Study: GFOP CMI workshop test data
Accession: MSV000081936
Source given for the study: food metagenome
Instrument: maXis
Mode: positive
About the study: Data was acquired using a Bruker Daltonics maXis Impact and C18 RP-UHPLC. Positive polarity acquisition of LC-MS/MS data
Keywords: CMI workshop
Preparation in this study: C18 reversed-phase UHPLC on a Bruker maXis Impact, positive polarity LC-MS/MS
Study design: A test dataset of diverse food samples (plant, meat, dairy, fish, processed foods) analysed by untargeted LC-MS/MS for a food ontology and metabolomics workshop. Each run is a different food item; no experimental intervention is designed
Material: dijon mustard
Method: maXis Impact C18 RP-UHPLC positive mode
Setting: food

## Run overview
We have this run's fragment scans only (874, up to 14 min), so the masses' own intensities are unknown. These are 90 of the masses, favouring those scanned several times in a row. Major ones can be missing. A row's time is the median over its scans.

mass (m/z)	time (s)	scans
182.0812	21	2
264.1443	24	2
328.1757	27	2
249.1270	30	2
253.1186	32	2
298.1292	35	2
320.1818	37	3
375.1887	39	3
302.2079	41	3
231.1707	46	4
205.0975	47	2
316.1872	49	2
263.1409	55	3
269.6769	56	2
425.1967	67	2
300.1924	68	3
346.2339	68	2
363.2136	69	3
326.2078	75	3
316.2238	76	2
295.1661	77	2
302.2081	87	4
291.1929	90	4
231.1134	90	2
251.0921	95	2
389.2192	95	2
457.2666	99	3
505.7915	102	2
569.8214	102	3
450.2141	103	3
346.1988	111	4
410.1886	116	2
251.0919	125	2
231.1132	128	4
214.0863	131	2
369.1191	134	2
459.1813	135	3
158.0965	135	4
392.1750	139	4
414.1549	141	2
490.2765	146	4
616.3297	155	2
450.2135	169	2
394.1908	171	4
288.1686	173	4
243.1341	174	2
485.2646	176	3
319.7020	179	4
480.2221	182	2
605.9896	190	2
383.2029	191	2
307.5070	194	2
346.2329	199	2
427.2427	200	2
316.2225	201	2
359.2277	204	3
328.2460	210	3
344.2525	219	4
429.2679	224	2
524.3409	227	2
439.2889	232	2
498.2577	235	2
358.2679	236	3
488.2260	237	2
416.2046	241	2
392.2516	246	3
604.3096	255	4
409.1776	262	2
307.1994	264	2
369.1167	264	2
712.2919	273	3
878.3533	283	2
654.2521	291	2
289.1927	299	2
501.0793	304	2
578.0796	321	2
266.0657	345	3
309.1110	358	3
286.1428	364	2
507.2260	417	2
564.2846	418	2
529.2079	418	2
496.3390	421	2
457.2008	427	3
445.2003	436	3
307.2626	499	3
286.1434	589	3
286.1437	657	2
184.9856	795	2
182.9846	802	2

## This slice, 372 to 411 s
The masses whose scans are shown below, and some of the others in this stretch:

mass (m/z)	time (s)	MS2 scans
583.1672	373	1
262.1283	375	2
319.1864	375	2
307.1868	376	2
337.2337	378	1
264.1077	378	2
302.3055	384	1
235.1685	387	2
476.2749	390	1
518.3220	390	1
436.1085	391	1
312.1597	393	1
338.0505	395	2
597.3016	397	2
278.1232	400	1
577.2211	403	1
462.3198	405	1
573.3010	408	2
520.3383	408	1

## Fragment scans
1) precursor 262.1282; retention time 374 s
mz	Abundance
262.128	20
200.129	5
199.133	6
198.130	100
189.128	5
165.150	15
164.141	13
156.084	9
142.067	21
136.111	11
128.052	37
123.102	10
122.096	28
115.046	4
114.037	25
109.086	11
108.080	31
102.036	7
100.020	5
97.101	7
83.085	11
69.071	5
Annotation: [M+H]+ of C12H23NOS2; probably Camelinin, C[S+]([O-])CCCCCCCCCCN=C=S or a near isomer. (p = 0.73).
Peak formulas, by exact mass: 69.071 C5H9+; 83.085 C6H11+; 97.101 C7H13+; 100.020 C4H6NS+; 102.036 C4H8NS+; 108.080 C7H10N+; 114.037 C5H8NS+; 122.096 C8H12N+; 128.052 C6H10NS+; 136.111 C9H14N+; 142.067 C7H12NS+; 156.084 C8H14NS+; 164.141 C11H18N+; 198.130 C11H20NS+ (loss of CH4OS); 262.128 C12H24NOS2+ (precursor)

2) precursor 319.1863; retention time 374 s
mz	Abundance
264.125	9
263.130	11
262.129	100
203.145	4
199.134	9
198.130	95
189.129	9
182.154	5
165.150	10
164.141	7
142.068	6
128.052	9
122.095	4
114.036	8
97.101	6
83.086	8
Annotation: Small ions: 97.101 C7H13+, 83.086 C6H11+. Ranked ion formulas (unconfirmed): C15H31N2OS2+, score 0.16.

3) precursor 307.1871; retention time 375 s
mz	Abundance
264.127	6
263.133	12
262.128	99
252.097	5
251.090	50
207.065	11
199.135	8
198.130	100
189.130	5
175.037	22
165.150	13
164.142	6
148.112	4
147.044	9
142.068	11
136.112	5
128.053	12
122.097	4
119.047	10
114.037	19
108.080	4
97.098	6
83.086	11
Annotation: Precursor loses C2H7N to 262.128. Small ions: 83.086 C6H11+.

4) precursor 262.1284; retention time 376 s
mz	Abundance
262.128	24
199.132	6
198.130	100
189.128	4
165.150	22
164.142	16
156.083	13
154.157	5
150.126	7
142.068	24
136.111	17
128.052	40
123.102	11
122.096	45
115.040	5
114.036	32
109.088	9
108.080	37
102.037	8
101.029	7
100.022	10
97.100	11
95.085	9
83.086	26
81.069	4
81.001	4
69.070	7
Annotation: [M+H]+ of C12H23NOS2; probably Camelinin, C[S+]([O-])CCCCCCCCCCN=C=S or a near isomer. (p = 0.74).
Peak formulas, by exact mass: 69.070 C5H9+; 81.069 C6H9+; 83.086 C6H11+; 95.085 C7H11+; 97.100 C7H13+; 100.022 C4H6NS+; 102.037 C4H8NS+; 108.080 C7H10N+; 114.036 C5H8NS+; 122.096 C8H12N+; 128.052 C6H10NS+; 136.111 C9H14N+; 142.068 C7H12NS+; 150.126 C10H16N+; 154.157 C10H20N+; 156.083 C8H14NS+; 164.142 C11H18N+; 189.128 C10H21OS+ (loss of C2H3NS); 198.130 C11H20NS+ (loss of CH4OS); 262.128 C12H24NOS2+ (precursor)

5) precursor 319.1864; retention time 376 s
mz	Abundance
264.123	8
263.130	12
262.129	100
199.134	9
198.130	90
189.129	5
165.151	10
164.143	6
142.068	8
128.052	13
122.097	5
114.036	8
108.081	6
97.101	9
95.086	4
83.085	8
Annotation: Small ions: 97.101 C7H13+, 83.085 C6H11+.

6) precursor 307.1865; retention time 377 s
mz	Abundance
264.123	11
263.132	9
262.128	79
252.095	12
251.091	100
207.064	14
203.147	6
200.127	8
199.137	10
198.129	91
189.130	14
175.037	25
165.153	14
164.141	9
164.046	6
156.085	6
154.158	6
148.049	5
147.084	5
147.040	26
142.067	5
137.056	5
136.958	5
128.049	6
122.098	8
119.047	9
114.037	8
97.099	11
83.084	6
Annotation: Precursor loses C2H7N to 262.128. Small ions: 154.158 C10H20N+, 122.098 C8H12N+, 97.099 C7H13+, 83.084 C6H11+.

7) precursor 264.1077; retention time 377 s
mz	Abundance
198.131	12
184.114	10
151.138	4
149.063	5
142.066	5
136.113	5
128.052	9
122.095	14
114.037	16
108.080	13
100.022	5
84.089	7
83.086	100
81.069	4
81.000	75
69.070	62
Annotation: Small ions: 136.113 C9H14N+, 83.086 C6H11+, 69.070 C5H9+. Ranked ion formulas (unconfirmed): C11H22NO2S2+, score 0.46.

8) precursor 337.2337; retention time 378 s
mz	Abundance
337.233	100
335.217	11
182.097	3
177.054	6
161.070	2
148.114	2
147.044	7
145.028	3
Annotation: Best ion formula, uncertain: C18H34NaO4+. Another ion of the same compound would help confirm this.

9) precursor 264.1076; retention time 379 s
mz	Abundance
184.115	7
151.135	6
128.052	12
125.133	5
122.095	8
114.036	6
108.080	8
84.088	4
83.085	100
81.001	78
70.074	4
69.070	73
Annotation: Small ions: 83.085 C6H11+, 69.070 C5H9+. Ranked ion formulas (unconfirmed): C11H22NO2S2+, score 0.45; C14H18NO2S+, score 0.12.

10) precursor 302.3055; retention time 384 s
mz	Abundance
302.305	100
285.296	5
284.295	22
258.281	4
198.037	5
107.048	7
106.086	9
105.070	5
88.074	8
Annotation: The ion is C18H40NO2+. (p = 1.00).
Peak formulas, by exact mass: 258.281 C16H36NO+ (loss of C2H4O); 284.295 C18H38NO+ (loss of H2O); 302.305 C18H40NO2+ (precursor)

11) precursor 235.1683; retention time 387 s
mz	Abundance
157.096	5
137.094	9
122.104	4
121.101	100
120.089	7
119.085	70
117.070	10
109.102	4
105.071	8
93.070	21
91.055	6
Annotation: The ion is C15H23O2+. (p = 1.00).
Peak formulas, by exact mass: 91.055 C7H7+; 93.070 C7H9+; 105.071 C8H9+; 109.102 C8H13+; 117.070 C9H9+; 119.085 C9H11+; 121.101 C9H13+; 137.094 C9H13O+ (loss of C6H10O)

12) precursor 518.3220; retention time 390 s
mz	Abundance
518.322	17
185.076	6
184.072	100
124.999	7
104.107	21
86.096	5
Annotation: Lipid: LPC 18:3 (C26H48NO7P, [M+H]+). Double-bond position and branching are not determined.
Peak formulas, by exact mass: 86.096 C5H12N+; 104.107 C5H14NO+; 124.999 C2H6O4P+; 184.072 C5H15NO4P+; 518.322 C26H49NO7P+ (precursor)

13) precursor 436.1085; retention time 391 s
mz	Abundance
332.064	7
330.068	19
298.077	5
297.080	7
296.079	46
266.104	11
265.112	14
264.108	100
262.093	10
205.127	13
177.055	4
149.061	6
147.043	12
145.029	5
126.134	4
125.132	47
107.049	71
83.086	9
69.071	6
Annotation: Small ions: 125.132 C9H17+, 83.086 C6H11+, 69.071 C5H9+.

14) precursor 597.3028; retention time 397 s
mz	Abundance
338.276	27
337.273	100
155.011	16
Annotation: Tentatively the lipid LPI 18:2 (C27H49O12P, [M+H]+). (p = 0.67).
Peak formulas, by exact mass: 337.273 C21H37O3+

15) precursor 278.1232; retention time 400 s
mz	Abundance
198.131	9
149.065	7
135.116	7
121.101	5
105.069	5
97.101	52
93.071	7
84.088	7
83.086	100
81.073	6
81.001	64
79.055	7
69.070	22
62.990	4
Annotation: Small ions: 97.101 C7H13+, 93.071 C7H9+, 83.086 C6H11+, 79.055 C6H7+, 69.070 C5H9+. Ranked ion formulas (unconfirmed): C12H24NO2S2+, score 0.33.

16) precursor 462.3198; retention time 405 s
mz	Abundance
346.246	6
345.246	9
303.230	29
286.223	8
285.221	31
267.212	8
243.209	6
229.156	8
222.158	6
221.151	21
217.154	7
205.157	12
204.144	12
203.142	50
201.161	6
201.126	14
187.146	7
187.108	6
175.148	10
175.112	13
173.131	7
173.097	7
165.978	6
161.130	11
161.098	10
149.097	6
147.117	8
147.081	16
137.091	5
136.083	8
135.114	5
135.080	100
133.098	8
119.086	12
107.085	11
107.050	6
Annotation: Best ion formula, uncertain: C27H44NO5+. (p = 0.60).
Peak formulas, by exact mass: 107.050 C7H7O+; 107.085 C8H11+; 119.086 C9H11+; 135.080 C9H11O+; 147.081 C10H11O+; 147.117 C11H15+; 149.097 C10H13O+; 161.098 C11H13O+; 161.130 C12H17+; 173.097 C12H13O+; 173.131 C13H17+; 175.112 C12H15O+; 175.148 C13H19+; 187.146 C14H19+; 201.126 C14H17O+; 201.161 C15H21+; 203.142 C14H19O+; 205.157 C14H21O+; 221.151 C14H21O2+; 229.156 C16H21O+; 243.209 C18H27+; 267.212 C20H27+; 285.221 C20H29O+; 303.230 C20H31O2+

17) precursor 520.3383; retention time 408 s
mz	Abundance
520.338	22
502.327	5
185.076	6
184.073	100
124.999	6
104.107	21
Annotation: Level 3: LPC 18:2 | C26H50NO7P | [M+H]+. Double-bond position and branching are not determined.
Peak formulas, by exact mass: 104.107 C5H14NO+; 124.999 C2H6O4P+; 184.073 C5H15NO4P+; 502.327 C26H49NO6P+ (loss of H2O); 520.338 C26H51NO7P+ (precursor)

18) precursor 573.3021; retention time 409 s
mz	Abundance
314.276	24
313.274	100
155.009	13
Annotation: Likely the lipid LPI 16:0 (C25H49O12P, [M+H]+). (p = 0.89).
Peak formulas, by exact mass: 155.009 C3H8O5P+; 313.274 C19H37O3+

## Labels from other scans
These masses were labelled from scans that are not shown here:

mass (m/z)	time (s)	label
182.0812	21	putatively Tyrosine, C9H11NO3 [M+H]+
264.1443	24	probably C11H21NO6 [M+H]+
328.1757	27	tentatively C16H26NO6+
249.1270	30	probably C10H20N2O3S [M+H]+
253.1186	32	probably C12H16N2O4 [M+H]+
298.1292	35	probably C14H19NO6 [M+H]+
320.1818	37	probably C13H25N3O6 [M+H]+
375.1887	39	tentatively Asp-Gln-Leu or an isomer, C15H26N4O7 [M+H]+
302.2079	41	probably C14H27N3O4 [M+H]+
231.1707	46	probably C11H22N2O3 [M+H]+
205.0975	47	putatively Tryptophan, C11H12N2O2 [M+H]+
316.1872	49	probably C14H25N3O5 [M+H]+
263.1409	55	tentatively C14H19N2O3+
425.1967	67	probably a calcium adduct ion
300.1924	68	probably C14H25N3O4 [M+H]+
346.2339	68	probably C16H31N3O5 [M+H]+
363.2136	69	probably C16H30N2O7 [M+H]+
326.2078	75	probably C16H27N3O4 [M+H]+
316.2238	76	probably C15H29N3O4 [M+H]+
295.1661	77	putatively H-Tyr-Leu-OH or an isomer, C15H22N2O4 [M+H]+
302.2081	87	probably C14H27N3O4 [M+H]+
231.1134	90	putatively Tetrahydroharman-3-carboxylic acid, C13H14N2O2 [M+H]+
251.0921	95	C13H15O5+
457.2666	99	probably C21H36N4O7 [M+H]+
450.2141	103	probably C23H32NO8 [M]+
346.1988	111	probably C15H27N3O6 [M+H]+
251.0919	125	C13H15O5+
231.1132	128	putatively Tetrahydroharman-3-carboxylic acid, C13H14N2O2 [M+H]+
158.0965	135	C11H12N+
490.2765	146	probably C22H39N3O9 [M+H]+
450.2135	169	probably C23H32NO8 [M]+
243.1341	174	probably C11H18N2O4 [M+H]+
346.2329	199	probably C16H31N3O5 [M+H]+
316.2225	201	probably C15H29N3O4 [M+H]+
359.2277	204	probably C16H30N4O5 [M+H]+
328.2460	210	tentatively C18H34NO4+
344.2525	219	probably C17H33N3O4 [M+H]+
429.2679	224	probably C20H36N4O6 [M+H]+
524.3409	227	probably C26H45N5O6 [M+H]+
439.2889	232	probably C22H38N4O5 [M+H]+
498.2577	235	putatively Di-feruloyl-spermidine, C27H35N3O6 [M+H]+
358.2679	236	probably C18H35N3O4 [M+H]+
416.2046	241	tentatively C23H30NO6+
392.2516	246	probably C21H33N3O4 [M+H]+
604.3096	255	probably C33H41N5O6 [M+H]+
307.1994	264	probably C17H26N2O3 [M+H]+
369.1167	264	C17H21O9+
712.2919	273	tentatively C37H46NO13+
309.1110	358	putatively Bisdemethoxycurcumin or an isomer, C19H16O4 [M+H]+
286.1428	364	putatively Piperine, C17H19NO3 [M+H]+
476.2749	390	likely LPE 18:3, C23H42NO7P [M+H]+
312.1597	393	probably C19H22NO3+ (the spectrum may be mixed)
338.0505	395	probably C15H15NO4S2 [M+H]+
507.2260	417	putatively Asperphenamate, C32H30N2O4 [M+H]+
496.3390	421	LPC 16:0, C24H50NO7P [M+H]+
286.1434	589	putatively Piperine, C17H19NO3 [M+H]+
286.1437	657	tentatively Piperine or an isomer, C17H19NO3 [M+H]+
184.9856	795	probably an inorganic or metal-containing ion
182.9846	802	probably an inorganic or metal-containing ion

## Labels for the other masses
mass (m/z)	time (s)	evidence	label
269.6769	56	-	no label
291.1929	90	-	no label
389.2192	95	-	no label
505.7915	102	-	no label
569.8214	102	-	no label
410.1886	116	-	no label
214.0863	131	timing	probably [M+H-NH3]+ of the molecule that gives 231.1132 (putatively Tetrahydroharman-3-carboxylic acid)
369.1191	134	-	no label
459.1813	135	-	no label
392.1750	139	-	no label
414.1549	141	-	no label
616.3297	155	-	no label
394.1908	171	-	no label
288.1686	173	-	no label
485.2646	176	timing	probably [2M+H]+ of the molecule that gives 243.1341 (C11H18N2O4)
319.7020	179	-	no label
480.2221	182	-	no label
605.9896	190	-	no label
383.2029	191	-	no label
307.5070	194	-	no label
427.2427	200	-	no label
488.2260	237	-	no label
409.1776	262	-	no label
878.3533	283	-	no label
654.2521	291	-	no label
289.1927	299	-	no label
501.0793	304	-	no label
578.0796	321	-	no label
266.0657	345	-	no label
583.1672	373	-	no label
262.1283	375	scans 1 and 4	likely Camelinin or an isomer, C12H23NOS2 [M+H]+
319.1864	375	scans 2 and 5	no label
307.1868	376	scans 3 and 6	no label
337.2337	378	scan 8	tentatively C18H34NaO4+
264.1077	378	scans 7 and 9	no label
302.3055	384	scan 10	C18H40NO2+
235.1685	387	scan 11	C15H23O2+
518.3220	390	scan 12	LPC 18:3, C26H48NO7P [M+H]+
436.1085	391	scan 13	no label
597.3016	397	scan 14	tentatively LPI 18:2, C27H49O12P [M+H]+
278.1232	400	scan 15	no label
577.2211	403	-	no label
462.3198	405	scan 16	tentatively C27H44NO5+
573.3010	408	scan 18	likely LPI 16:0, C25H49O12P [M+H]+
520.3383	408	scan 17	LPC 18:2, C26H50NO7P [M+H]+
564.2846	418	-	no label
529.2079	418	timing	probably [M+Na]+ of the molecule that gives 507.2260 (putatively Asperphenamate)
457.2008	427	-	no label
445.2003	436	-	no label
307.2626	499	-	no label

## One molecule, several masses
- At 128 s, 2 masses probably come from one molecule, putatively Tetrahydroharman-3-carboxylic acid (C13H14N2O2): 231.1132 [M+H]+ and 214.0863 [M+H-NH3]+.
- At 174 s, 2 masses probably come from one molecule, C11H18N2O4: 243.1341 [M+H]+ and 485.2646 [2M+H]+.
- At 417 s, 2 masses probably come from one molecule, putatively Asperphenamate (C32H30N2O4): 507.2260 [M+H]+ and 529.2079 [M+Na]+.